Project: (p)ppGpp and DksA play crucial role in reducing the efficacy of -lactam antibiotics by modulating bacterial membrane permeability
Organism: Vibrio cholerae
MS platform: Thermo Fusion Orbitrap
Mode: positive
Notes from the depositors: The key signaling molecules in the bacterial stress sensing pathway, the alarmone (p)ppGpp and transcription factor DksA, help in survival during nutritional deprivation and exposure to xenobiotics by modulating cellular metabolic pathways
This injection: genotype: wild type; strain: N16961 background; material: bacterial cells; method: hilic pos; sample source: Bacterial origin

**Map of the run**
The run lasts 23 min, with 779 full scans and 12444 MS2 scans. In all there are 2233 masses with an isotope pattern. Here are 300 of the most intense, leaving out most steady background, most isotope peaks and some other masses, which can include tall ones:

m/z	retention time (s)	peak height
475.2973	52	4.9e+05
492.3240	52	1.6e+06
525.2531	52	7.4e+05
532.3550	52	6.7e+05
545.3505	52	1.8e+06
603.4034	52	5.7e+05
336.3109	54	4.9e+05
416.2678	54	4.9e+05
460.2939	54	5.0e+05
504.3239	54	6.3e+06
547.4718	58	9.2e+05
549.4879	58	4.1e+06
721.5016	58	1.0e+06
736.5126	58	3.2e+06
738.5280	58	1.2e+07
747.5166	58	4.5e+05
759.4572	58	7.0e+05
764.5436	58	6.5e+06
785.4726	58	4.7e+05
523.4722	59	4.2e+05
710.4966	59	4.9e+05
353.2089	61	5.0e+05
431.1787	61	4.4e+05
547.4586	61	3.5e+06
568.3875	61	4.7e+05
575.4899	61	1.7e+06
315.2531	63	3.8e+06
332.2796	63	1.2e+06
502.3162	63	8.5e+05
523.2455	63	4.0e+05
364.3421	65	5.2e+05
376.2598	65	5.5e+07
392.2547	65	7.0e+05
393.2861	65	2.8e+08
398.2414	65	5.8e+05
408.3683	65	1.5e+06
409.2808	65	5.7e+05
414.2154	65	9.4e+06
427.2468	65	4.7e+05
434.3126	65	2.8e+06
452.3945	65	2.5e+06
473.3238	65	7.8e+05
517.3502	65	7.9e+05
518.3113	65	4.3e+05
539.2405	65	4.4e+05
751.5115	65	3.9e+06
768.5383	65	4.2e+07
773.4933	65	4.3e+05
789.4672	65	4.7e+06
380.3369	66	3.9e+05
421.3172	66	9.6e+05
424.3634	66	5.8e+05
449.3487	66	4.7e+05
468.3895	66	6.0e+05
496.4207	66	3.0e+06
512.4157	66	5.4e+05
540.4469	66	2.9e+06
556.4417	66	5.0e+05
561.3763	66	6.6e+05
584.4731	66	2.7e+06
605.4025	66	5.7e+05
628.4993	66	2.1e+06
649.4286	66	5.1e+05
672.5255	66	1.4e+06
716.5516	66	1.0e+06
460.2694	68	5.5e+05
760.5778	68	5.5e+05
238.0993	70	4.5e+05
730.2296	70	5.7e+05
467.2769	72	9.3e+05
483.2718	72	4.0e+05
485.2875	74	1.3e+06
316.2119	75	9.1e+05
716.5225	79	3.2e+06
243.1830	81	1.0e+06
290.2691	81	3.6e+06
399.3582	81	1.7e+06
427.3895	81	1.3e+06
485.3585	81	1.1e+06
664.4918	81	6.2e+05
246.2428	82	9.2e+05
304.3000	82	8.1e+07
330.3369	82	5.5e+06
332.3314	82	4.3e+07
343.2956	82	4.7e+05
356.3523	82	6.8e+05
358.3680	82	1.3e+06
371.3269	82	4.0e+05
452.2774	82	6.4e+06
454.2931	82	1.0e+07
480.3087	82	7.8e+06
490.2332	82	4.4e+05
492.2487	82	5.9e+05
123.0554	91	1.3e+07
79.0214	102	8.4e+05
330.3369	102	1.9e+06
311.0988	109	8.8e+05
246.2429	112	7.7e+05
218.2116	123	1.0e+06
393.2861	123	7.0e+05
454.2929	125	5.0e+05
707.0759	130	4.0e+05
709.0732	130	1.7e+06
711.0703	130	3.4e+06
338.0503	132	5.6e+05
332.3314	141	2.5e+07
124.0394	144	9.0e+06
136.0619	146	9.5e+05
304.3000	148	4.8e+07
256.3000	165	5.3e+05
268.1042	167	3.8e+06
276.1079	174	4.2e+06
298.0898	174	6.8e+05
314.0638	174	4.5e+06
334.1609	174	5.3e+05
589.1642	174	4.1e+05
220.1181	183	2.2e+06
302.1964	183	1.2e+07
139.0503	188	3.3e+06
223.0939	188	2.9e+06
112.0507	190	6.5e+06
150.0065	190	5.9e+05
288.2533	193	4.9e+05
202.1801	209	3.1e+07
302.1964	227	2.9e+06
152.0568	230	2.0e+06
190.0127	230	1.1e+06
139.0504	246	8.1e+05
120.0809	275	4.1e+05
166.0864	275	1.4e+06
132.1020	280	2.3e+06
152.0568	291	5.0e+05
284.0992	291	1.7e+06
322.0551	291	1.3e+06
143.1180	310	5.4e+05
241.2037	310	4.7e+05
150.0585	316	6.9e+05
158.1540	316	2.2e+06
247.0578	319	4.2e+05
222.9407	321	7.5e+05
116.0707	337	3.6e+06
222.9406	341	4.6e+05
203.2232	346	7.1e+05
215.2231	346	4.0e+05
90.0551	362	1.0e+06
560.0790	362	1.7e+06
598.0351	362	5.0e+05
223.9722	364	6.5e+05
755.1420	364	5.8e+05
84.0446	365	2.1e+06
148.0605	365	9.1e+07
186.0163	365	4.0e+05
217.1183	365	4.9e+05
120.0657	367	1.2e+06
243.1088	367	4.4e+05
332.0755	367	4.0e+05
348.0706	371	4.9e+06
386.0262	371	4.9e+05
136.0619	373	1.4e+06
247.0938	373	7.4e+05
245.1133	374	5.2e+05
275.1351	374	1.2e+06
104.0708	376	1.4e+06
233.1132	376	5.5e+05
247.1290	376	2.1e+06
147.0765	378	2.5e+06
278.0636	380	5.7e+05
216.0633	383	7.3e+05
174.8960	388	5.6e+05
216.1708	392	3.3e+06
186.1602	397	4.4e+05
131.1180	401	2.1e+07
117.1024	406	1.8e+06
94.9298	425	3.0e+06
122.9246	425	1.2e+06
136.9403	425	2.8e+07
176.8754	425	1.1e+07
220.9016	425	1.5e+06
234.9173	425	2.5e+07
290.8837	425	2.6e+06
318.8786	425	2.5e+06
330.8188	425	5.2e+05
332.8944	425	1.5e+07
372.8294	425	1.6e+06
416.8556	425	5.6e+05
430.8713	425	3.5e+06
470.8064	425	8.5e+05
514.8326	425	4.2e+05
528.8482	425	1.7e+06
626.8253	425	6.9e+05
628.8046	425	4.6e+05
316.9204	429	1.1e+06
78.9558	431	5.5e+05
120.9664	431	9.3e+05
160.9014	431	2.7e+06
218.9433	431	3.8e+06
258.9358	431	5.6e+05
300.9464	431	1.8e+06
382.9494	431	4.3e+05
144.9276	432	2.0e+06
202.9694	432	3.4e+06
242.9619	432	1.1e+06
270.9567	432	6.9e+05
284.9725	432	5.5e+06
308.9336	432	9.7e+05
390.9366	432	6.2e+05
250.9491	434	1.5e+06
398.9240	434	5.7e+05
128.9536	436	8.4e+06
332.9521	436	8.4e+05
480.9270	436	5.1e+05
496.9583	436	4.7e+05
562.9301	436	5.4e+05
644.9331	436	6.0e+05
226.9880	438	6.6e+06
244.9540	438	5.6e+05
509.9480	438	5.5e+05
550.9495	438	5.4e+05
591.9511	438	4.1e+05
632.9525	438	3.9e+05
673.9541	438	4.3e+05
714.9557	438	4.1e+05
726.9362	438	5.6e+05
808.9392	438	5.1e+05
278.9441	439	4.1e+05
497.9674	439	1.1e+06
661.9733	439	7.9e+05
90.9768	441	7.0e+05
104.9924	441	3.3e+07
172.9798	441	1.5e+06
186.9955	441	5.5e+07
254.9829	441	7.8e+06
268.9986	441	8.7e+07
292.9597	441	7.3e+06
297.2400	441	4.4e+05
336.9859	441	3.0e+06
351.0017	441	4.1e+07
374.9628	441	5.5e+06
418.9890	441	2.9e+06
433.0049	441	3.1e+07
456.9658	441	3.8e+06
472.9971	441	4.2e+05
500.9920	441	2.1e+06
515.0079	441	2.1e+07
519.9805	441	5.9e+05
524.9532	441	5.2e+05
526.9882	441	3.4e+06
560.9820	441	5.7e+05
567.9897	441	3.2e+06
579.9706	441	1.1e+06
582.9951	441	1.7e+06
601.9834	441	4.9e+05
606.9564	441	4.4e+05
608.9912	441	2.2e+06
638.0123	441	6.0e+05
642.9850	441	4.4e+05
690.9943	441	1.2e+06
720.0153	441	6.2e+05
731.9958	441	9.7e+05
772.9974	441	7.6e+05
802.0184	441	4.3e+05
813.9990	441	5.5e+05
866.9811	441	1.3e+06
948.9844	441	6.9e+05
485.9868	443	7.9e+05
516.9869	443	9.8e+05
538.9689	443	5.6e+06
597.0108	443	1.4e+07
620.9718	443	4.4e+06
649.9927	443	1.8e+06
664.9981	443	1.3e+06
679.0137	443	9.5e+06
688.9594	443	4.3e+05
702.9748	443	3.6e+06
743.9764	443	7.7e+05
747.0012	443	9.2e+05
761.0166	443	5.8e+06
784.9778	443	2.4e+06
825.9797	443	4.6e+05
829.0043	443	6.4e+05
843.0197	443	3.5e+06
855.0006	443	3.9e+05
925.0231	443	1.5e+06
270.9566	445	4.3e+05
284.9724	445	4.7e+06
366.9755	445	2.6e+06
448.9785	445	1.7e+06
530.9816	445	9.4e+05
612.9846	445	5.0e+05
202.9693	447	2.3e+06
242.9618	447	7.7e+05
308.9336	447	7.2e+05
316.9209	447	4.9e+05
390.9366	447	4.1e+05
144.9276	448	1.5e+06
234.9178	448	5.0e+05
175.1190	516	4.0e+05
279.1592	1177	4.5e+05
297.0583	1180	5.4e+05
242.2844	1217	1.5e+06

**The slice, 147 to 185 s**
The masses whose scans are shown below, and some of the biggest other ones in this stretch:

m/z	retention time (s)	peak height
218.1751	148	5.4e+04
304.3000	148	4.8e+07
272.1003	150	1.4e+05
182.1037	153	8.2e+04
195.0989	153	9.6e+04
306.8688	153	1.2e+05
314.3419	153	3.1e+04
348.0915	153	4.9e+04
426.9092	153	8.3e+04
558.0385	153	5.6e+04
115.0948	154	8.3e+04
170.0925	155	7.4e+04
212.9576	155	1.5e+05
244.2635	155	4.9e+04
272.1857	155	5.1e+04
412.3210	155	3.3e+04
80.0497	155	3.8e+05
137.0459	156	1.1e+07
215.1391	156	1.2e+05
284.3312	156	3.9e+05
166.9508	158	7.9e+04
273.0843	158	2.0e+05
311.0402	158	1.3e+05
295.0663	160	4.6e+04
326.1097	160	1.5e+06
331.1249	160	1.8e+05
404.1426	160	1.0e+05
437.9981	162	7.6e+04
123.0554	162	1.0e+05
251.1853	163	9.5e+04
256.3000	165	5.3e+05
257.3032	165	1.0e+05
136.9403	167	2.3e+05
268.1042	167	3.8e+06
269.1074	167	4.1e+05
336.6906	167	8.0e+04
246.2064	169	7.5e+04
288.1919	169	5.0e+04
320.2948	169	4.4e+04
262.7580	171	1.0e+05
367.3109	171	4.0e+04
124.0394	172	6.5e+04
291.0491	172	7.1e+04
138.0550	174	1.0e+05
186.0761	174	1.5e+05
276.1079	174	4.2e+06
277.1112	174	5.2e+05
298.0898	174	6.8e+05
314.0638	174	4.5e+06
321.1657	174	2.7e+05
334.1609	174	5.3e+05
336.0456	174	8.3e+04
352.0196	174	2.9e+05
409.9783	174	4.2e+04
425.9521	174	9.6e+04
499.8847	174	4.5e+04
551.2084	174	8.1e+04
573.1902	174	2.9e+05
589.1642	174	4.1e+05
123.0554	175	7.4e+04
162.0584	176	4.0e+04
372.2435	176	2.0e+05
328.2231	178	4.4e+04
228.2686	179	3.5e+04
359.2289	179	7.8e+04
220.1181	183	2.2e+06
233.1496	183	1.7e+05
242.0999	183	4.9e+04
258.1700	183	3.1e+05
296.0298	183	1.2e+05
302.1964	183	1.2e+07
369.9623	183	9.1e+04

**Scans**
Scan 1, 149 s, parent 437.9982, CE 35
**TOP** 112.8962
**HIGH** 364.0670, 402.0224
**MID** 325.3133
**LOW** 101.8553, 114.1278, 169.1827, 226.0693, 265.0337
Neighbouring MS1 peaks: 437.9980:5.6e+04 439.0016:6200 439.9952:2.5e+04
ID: Neutral losses: HCl to 402.0224. By mass alone: 114.1278 C7H16N+.

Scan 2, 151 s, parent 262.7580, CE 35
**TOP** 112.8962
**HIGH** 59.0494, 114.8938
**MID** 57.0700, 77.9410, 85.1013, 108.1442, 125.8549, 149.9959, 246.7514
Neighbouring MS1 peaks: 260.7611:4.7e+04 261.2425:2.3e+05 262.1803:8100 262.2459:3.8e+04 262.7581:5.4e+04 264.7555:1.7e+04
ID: By mass alone: 59.0494 C3H7O+, 57.0700 C4H9+.

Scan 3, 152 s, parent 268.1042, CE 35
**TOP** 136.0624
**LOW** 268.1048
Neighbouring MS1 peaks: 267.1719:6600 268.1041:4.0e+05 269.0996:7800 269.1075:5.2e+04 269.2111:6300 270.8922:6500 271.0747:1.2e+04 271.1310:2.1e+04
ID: Likely Adenosine, Nc1ncnc2c1ncn2C1OC(CO)C(O)C1O (C10H13N5O4, [M+H]+). A better scan would help confirm this. Estimated probability 0.73.
Chance of each structure for C10H13N5O4 [M+H]+: Adenosine, Nc1ncnc2c1ncn2C1OC(CO)C(O)C1O: 73%; something else: 27%
Peak assignments: 136.0624 C5H6N5+ protonated adenine; 268.1048 C10H14N5O4+ (precursor)

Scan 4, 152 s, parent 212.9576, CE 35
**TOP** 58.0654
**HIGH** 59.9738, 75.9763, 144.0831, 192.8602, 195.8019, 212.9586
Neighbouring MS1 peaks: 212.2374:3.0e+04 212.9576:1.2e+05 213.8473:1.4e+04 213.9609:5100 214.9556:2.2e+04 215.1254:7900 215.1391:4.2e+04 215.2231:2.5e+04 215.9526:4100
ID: Reads as inorganic or metal-containing ion. Estimated probability 0.65.

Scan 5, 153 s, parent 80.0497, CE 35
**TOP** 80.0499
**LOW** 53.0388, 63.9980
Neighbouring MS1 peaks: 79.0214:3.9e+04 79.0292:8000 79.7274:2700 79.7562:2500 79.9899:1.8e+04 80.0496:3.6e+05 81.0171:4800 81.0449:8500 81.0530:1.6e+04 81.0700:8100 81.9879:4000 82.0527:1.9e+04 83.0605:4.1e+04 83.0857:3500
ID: Ion formula probably C5H6N+. Possibly formed in the source. Estimated probability 0.87.
Peak assignments: 53.0388 C4H5+ loss of HCN; 80.0499 C5H6N+ (precursor)

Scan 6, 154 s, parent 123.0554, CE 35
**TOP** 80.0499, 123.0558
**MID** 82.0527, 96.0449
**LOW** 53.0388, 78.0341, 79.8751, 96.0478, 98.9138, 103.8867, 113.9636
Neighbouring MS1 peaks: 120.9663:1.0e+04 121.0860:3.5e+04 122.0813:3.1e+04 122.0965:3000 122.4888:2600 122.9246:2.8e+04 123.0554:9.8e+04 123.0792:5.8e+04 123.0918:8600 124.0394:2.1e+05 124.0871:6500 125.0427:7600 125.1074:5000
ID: Tentatively Nicotinamide, NC(=O)c1cccnc1 or a related isomer (C6H6N2O, [M+H]+). Estimated probability 0.59. Class: Pyridines and derivatives.
Chance of each structure for C6H6N2O [M+H]+: Nicotinamide, NC(=O)c1cccnc1: 42%; Isonicotinamide, NC(=O)c1ccncc1: 4%; something else: 54%
Peak assignments: 53.0388 C4H5+ loss of C2H2N2O; 78.0341 C5H4N+ loss of CH3NO; 80.0499 C5H6N+ loss of HNCO; 96.0449 C5H6NO+ loss of HCN; 123.0558 C6H7N2O+ (precursor)

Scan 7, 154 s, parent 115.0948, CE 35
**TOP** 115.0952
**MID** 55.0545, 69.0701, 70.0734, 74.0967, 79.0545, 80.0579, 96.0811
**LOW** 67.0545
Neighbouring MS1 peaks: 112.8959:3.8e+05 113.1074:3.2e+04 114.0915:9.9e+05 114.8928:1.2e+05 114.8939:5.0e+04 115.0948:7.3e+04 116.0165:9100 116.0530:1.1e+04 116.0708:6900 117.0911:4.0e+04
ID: The ion is C6H12NO+. What was isolated is the M+1 isotope of that ion. Estimated probability 0.98. The spectrum may be mixed.

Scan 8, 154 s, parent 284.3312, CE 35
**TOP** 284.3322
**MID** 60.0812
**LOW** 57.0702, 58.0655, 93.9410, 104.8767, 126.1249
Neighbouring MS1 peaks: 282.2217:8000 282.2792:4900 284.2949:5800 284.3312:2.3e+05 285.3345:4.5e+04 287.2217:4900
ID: C19H42N+; most likely C19H42N as [M]+. No structure assigned. Estimated probability 0.98. Class: Organonitrogen compounds.
Peak assignments: 57.0702 C4H9+; 58.0655 C3H8N+; 60.0812 C3H10N+; 284.3322 C19H42N+ (precursor)

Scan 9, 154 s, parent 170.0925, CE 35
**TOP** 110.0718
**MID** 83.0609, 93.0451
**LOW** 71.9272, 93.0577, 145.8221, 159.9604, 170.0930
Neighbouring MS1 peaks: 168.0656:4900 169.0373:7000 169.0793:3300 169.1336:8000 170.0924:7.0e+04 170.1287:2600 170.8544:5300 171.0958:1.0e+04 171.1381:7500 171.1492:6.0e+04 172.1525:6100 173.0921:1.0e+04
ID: The ion is C7H12N3O2+. Estimated probability 1.00. Class: Carboxylic acids and derivatives.
Peak assignments: 83.0609 C4H7N2+ loss of C3H5NO2; 93.0451 C5H5N2+ loss of C2H7NO2; 110.0718 C5H8N3+ loss of C2H4O2; 170.0930 C7H12N3O2+ (precursor)

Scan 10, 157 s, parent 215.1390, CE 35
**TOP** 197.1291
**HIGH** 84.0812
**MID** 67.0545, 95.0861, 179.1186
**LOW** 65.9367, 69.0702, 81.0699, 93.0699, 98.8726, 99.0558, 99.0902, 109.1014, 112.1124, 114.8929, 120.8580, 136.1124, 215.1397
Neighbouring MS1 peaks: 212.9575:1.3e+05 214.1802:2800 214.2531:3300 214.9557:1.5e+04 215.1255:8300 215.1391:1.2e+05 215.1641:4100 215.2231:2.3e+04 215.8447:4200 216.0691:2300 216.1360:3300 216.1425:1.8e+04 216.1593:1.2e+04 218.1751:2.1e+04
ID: C10H18N2O3, [M+H]+: Dethiobiotin or an isomer (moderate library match). CC1NC(=O)NC1CCCCCC(=O)O. Belongs to Fatty Acyls.
Peak assignments: 67.0545 C5H7+ loss of C5H12N2O3; 69.0702 C5H9+ loss of C5H10N2O3; 81.0699 C6H9+ loss of C4H10N2O3; 84.0812 C5H10N+ loss of C5H9NO3; 93.0699 C7H9+ loss of C3H10N2O3; 95.0861 C7H11+ loss of C3H8N2O3; 99.0558 C4H7N2O+ loss of C6H12O2; 109.1014 C8H13+ loss of C2H6N2O3; 136.1124 C9H14N+ loss of CH5NO3; 179.1186 C10H15N2O+ loss of 2 H2O; 197.1291 C10H17N2O2+ loss of H2O; 215.1397 C10H19N2O3+ (precursor)

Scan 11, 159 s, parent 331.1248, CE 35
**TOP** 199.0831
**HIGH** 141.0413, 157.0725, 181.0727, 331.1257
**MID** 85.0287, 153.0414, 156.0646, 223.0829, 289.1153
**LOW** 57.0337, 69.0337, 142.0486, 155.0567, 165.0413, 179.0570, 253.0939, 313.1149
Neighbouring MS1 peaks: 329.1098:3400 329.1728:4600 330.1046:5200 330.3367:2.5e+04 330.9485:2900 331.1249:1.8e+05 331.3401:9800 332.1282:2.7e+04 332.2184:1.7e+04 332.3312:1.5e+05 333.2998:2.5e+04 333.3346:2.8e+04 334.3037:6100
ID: C12H19N4O7+; most likely C12H18N4O7 as [M+H]+. No structure assigned. Estimated probability 0.96.
Peak assignments: 57.0337 C3H5O+; 69.0337 C4H5O+; 85.0287 C4H5O2+; 141.0413 C4H5N4O2+ loss of C8H14O5; 153.0414 C5H5N4O2+ loss of C7H14O5; 156.0646 C5H8N4O2+•; 157.0725 C5H9N4O2+ loss of C7H10O5; 165.0413 C6H5N4O2+ loss of C6H14O5; 179.0570 C7H7N4O2+ loss of C5H12O5; 181.0727 C7H9N4O2+ loss of C5H10O5; 199.0831 C7H11N4O3+ loss of C5H8O4; 253.0939 C10H13N4O4+ loss of C2H6O3; 289.1153 C10H17N4O6+ loss of C2H2O; 313.1149 C12H17N4O6+ loss of H2O; 331.1257 C12H19N4O7+ (precursor)

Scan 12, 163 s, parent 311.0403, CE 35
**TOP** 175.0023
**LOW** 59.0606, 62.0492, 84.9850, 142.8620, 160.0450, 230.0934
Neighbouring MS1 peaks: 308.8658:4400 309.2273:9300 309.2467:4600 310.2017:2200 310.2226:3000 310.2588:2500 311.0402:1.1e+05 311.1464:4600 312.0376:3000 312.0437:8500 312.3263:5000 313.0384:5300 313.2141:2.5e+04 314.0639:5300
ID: The ion is C10H8KN8O2+. This ion alone may not settle the call. Estimated probability 0.96.
Peak assignments: 175.0023 C5H4KN4O+ loss of C5H4N4O

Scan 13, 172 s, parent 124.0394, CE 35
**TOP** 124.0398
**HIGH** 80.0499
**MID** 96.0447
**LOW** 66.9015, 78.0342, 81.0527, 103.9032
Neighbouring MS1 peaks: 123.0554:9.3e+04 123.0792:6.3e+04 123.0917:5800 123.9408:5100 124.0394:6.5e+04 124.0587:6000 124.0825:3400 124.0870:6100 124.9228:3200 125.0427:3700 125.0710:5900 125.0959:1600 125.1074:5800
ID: Tentatively nicotinic acid, O=C(O)c1cccnc1 or a related isomer (C6H5NO2, [M+H]+). Estimated probability 0.68. Class: Pyridines and derivatives.
Chance of each structure for C6H5NO2 [M+H]+: nicotinic acid, O=C(O)c1cccnc1: 43%; something else: 57%
Peak assignments: 78.0342 C5H4N+ loss of CH2O2; 80.0499 C5H6N+ loss of CO2; 96.0447 C5H6NO+ loss of CO; 124.0398 C6H6NO2+ (precursor)

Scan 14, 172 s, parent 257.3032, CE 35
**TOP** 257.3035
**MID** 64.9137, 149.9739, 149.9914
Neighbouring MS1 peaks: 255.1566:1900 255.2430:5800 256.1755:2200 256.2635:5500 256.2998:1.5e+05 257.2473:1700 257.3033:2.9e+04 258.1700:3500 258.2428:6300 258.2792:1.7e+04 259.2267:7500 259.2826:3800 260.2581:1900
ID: The ion is C17H38N+. What was isolated is the M+1 isotope of that ion.

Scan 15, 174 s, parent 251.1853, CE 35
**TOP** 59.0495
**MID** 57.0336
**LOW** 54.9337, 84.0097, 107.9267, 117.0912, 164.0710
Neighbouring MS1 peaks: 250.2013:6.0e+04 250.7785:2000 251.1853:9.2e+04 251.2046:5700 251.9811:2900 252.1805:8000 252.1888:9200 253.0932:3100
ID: Tentatively Tetrapropylene glycol, CC(O)COC(C)COC(C)COC(C)CO or a related isomer (C12H26O5, [M+H]+). Estimated probability 0.51. Class: Organooxygen compounds.
Chance of each structure for C12H26O5 [M+H]+: Tetrapropylene glycol, CC(O)COC(C)COC(C)COC(C)CO: 38%; CC(O)COCC(C)OC(C)COCC(C)O: 7%; 1-[2-[2-(2-hydroxypropoxy)propoxy]propoxy]propan-2-ol, CC(O)COCC(C)OCC(C)OCC(C)O: 6%; 3-[3-[3-(3-hydroxypropoxy)propoxy]propoxy]propan-1-ol, OCCCOCCCOCCCOCCCO: 4%; something else: 45%
Peak assignments: 57.0336 C3H5O+; 59.0495 C3H7O+ loss of C9H20O4; 117.0912 C6H13O2+ loss of C6H14O3

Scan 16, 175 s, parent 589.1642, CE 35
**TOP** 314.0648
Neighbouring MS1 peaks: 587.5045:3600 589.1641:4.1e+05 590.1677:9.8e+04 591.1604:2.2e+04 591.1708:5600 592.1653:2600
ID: The ion is C22H34KN2O14+. This ion alone may not settle the call. Estimated probability 0.92.
Peak assignments: 314.0648 C11H17KNO7+

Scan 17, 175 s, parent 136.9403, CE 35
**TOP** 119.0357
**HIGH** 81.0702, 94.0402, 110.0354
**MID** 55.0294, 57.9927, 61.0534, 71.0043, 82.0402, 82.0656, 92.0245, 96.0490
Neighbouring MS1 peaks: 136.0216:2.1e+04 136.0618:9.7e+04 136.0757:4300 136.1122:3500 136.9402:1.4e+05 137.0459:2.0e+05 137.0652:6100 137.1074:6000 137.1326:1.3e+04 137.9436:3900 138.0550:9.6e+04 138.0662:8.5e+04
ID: Unassigned. The spectrum may be mixed.

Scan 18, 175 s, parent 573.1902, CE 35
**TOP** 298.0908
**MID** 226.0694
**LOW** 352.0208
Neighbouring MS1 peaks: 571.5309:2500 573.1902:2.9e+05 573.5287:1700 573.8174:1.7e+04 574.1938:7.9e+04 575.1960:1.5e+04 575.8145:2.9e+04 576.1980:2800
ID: Elutes with scan 16, and the two masses fit one molecule, C22H34N2O14, as [M+K]+ there and [M+Na]+ here. The ion is then C22H34N2NaO14+.
Peak assignments: 226.0694 C8H13NNaO5+; 298.0908 C11H17NNaO7+

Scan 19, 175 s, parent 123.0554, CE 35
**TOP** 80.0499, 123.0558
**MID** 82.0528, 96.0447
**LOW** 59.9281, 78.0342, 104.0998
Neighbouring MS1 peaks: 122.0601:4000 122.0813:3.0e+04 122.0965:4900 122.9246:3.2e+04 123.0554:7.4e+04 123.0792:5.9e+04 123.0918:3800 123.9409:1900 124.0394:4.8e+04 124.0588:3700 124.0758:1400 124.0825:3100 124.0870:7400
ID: Tentatively Nicotinamide, NC(=O)c1cccnc1 or a related isomer (C6H6N2O, [M+H]+). Estimated probability 0.70. Class: Pyridines and derivatives. The spectrum may be mixed.
Chance of each structure for C6H6N2O [M+H]+: Nicotinamide, NC(=O)c1cccnc1: 43%; something else: 57%
Peak assignments: 78.0342 C5H4N+ loss of CH3NO; 80.0499 C5H6N+ loss of HNCO; 96.0447 C5H6NO+ loss of HCN; 123.0558 C6H7N2O+ (precursor)

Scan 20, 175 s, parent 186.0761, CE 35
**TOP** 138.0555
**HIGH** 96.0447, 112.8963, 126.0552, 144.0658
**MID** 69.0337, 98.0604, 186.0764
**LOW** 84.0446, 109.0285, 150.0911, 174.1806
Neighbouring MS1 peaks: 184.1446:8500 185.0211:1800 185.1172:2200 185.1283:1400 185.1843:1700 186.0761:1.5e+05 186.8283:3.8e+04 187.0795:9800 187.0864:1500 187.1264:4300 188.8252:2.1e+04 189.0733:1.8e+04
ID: The ion is C8H12NO4+. Estimated probability 1.00. Class: Organooxygen compounds.
Peak assignments: 69.0337 C4H5O+ loss of C4H7NO3; 84.0446 C4H6NO+ loss of C4H6O3; 96.0447 C5H6NO+ loss of C3H6O3; 98.0604 C5H8NO+ loss of C3H4O3; 109.0285 C6H5O2+ loss of C2H7NO2; 126.0552 C6H8NO2+ loss of C2H4O2; 138.0555 C7H8NO2+ loss of CH4O2; 144.0658 C6H10NO3+ loss of C2H2O; 186.0764 C8H12NO4+ (precursor)

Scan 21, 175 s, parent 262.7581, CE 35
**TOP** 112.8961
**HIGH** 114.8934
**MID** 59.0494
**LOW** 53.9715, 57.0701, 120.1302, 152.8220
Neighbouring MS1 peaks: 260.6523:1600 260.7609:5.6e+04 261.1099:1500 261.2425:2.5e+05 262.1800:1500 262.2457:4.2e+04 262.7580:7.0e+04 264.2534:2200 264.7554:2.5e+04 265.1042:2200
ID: Reads as inorganic or metal-containing ion. A better scan would help confirm this. Estimated probability 0.78.

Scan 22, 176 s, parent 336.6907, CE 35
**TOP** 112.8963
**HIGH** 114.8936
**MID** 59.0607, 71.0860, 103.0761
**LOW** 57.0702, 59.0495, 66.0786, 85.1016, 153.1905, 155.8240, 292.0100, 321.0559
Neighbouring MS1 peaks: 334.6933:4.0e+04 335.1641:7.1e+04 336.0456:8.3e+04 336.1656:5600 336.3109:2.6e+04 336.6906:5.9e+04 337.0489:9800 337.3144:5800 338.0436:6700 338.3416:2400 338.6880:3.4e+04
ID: Reads as inorganic or metal-containing ion. Estimated probability 0.80. The spectrum may be mixed.

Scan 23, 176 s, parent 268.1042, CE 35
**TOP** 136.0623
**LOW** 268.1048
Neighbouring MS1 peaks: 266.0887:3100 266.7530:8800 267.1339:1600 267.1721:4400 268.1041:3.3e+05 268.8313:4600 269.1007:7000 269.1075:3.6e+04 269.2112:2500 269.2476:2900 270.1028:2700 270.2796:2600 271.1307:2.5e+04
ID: The ion is C10H14N5O4+. A better scan would help confirm this. Estimated probability 0.95.
Chance of each structure for C10H13N5O4 [M+H]+: Adenosine, Nc1ncnc2c1ncn2C1OC(CO)C(O)C1O: 31%; 2-(hydroxymethyl)-5-(2-imino-1H-purin-9-yl)oxolane-3,4-diol, N=c1nc2c(c[nH]1)ncn2C1OC(CO)C(O)C1O: 6%; something else: 63%
Peak assignments: 136.0623 C5H6N5+ loss of C5H8O4; 268.1048 C10H14N5O4+ (precursor)

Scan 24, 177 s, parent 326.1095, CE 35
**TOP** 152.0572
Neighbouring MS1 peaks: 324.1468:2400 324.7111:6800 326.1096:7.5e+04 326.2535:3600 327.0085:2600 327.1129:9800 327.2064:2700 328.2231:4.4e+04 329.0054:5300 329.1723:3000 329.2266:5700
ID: Ion formula probably C12H16N5O6+. Estimated probability 0.86.
Chance of each structure for C12H15N5O6 [M+H]+: CC(=O)OCC1OC(n2cnc3c(=O)[nH]c(N)nc32)C(O)C1O: 10%; CC(=O)Nc1nc2c(ncn2C2OC(CO)C(O)C2O)c(=O)[nH]1: 4%; something else: 86%
Peak assignments: 152.0572 C5H6N5O+ loss of C7H10O5

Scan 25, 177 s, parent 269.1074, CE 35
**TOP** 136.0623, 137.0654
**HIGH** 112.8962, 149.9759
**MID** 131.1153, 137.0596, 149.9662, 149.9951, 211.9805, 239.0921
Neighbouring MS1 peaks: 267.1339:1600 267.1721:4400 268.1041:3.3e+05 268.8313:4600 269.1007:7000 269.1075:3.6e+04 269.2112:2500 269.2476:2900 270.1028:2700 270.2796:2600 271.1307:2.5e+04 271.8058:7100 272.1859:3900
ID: The ion is C10H14N5O4+. What was isolated is the M+1 isotope of that ion.

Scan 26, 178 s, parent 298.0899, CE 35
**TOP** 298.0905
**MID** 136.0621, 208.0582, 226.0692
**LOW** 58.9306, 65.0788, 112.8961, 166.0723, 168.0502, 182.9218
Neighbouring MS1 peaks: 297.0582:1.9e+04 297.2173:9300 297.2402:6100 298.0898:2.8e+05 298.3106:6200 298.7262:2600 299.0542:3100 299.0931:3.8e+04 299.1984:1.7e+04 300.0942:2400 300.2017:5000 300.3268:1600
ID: Comes out with scan 18, and together they fit one molecule, C11H17NO7, as [2M+Na]+ there and [M+Na]+ here. The ion is then C11H17NNaO7+.
Chance of each structure for C11H17NO7 [M+Na]+: CC(O)=NC1C2OCC(O2)C(O)C1OC(C)C(=O)O: 34%; CC(=O)NC1C2COC(O2)C(O)C1OC(C)C(=O)O: 4%; something else: 62%
Peak assignments: 166.0723 C5H12NO5+ loss of C6H5NaO2; 168.0502 C4H10NO6+ loss of C7H7NaO; 208.0582 C8H11NNaO4+ loss of C3H6O3; 226.0692 C8H13NNaO5+ loss of C3H4O2; 298.0905 C11H17NNaO7+ (precursor)

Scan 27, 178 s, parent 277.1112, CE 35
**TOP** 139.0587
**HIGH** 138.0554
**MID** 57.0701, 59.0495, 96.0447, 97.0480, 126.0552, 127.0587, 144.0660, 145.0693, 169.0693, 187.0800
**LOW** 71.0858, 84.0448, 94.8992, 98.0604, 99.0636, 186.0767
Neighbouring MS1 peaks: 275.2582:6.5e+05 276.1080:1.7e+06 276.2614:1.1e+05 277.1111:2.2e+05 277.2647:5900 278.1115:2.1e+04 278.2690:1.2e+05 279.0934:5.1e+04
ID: The ion is C11H18NO7+. What was isolated is the M+1 isotope of that ion.

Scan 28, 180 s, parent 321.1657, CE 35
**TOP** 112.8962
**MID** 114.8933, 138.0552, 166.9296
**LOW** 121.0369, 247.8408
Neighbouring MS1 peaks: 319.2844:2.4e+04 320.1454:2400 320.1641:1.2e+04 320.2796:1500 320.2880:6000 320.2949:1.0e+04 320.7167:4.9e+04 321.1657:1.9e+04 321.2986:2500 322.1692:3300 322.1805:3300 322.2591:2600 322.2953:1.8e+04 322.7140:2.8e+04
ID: The ion is C13H25N2O7+. A better scan would help confirm this. Some main peaks are unassigned, so the spectrum may be mixed. The spectrum may be mixed.

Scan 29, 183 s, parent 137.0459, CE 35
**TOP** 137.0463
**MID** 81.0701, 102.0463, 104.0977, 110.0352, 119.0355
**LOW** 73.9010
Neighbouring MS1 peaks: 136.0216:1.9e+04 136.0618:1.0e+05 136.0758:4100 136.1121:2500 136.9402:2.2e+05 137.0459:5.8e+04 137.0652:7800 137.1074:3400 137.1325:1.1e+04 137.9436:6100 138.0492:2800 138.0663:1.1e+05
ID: [M+H]+ of C5H4N4O; best candidate, uncertain: Allopurinol, Oc1ncnc2n[nH]cc12. The spectrum may be mixed.

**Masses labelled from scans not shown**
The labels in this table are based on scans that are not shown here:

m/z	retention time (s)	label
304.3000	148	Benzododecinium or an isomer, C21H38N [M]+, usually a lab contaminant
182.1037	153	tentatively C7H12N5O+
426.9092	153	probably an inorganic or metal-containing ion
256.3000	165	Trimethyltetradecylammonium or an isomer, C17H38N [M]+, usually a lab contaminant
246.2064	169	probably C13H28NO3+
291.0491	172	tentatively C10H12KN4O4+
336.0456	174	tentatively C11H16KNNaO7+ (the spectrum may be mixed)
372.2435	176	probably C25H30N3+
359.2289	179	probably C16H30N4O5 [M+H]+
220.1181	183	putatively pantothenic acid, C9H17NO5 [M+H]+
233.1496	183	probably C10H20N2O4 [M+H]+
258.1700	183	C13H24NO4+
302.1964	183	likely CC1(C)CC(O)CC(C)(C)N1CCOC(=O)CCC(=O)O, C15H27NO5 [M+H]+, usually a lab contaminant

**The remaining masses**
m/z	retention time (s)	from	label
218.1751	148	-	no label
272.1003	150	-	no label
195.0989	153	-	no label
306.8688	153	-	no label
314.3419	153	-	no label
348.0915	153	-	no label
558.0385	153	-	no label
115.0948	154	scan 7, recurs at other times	perhaps an isotope peak of C6H12NO+ (perhaps background, or a peak's tail)
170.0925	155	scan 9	C7H12N3O2+
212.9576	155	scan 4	probably an inorganic or metal-containing ion
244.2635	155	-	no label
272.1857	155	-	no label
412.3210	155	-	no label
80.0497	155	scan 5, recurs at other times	tentatively C5H6N+ (perhaps background, or a peak's tail)
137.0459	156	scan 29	tentatively Allopurinol, C5H4N4O [M+H]+ (the spectrum may be mixed)
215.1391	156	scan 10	tentatively Dethiobiotin or an isomer, C10H18N2O3 [M+H]+
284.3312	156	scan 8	probably C19H42N [M]+
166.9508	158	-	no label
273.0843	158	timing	probably [2M+H]+ of the molecule that gives 137.0459 (tentatively Allopurinol)
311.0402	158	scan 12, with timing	probably [2M+K]+ of the molecule that gives 137.0459 (tentatively Allopurinol)
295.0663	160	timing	probably [2M+Na]+ of the molecule that gives 137.0459 (tentatively Allopurinol)
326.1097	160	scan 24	tentatively C12H16N5O6+
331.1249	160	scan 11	probably C12H18N4O7 [M+H]+
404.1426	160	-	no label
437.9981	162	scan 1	no label
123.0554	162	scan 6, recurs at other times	tentatively Nicotinamide or an isomer, C6H6N2O [M+H]+ (perhaps background, or a peak's tail)
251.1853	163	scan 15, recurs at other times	tentatively Tetrapropylene glycol or an isomer, C12H26O5 [M+H]+, usually a lab contaminant (perhaps background, or a peak's tail)
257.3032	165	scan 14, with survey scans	probably an isotope peak of 256.3000
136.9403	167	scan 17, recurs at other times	no label (perhaps background, or a peak's tail)
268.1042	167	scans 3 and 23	likely Adenosine, C10H13N5O4 [M+H]+
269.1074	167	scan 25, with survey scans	probably an isotope peak of 268.1042
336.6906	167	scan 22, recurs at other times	probably an inorganic or metal-containing ion (perhaps background, or a peak's tail)
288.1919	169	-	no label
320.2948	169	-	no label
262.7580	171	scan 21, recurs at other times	probably an inorganic or metal-containing ion (perhaps background, or a peak's tail)
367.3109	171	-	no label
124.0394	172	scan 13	tentatively nicotinic acid or an isomer, C6H5NO2 [M+H]+
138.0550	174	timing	probably an in-source fragment of the molecule that gives 186.0761 (C8H12NO4+)
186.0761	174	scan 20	C8H12NO4+
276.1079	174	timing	probably [M+H]+ of the molecule that gives 573.1902 (C11H17NO7)
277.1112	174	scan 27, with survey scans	probably an isotope peak of 276.1079
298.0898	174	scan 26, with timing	probably [M+Na]+ of the molecule that gives 573.1902 (C11H17NO7)
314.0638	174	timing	probably [M+K]+ of the molecule that gives 573.1902 (C11H17NO7)
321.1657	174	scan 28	probably C13H25N2O7+ (the spectrum may be mixed)
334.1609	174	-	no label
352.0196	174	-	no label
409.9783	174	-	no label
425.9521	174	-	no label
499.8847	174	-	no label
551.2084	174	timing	probably [2M+H]+ of the molecule that gives 573.1902 (C11H17NO7)
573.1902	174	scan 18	probably C11H17NO7 [2M+Na]+
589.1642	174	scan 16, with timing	probably [2M+K]+ of the molecule that gives 573.1902 (C11H17NO7)
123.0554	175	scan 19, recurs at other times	tentatively Nicotinamide or an isomer, C6H6N2O [M+H]+ (the spectrum may be mixed) (perhaps background, or a peak's tail)
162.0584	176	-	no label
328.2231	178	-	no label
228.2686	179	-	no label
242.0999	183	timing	probably [M+Na]+ of the molecule that gives 220.1181 (putatively pantothenic acid)
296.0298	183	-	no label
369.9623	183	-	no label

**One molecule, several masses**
- At 156 s, 4 masses probably come from one molecule, tentatively Allopurinol (C5H4N4O): 137.0459 [M+H]+, 273.0843 [2M+H]+, 295.0663 [2M+Na]+ and 311.0402 [2M+K]+.
- At 174 s, 6 masses probably come from one molecule, C11H17NO7: 573.1902 [2M+Na]+, 276.1079 [M+H]+, 298.0898 [M+Na]+, 314.0638 [M+K]+, 551.2084 [2M+H]+ and 589.1642 [2M+K]+.
- At 183 s, 2 masses probably come from one molecule, putatively pantothenic acid (C9H17NO5): 220.1181 [M+H]+ and 242.0999 [M+Na]+.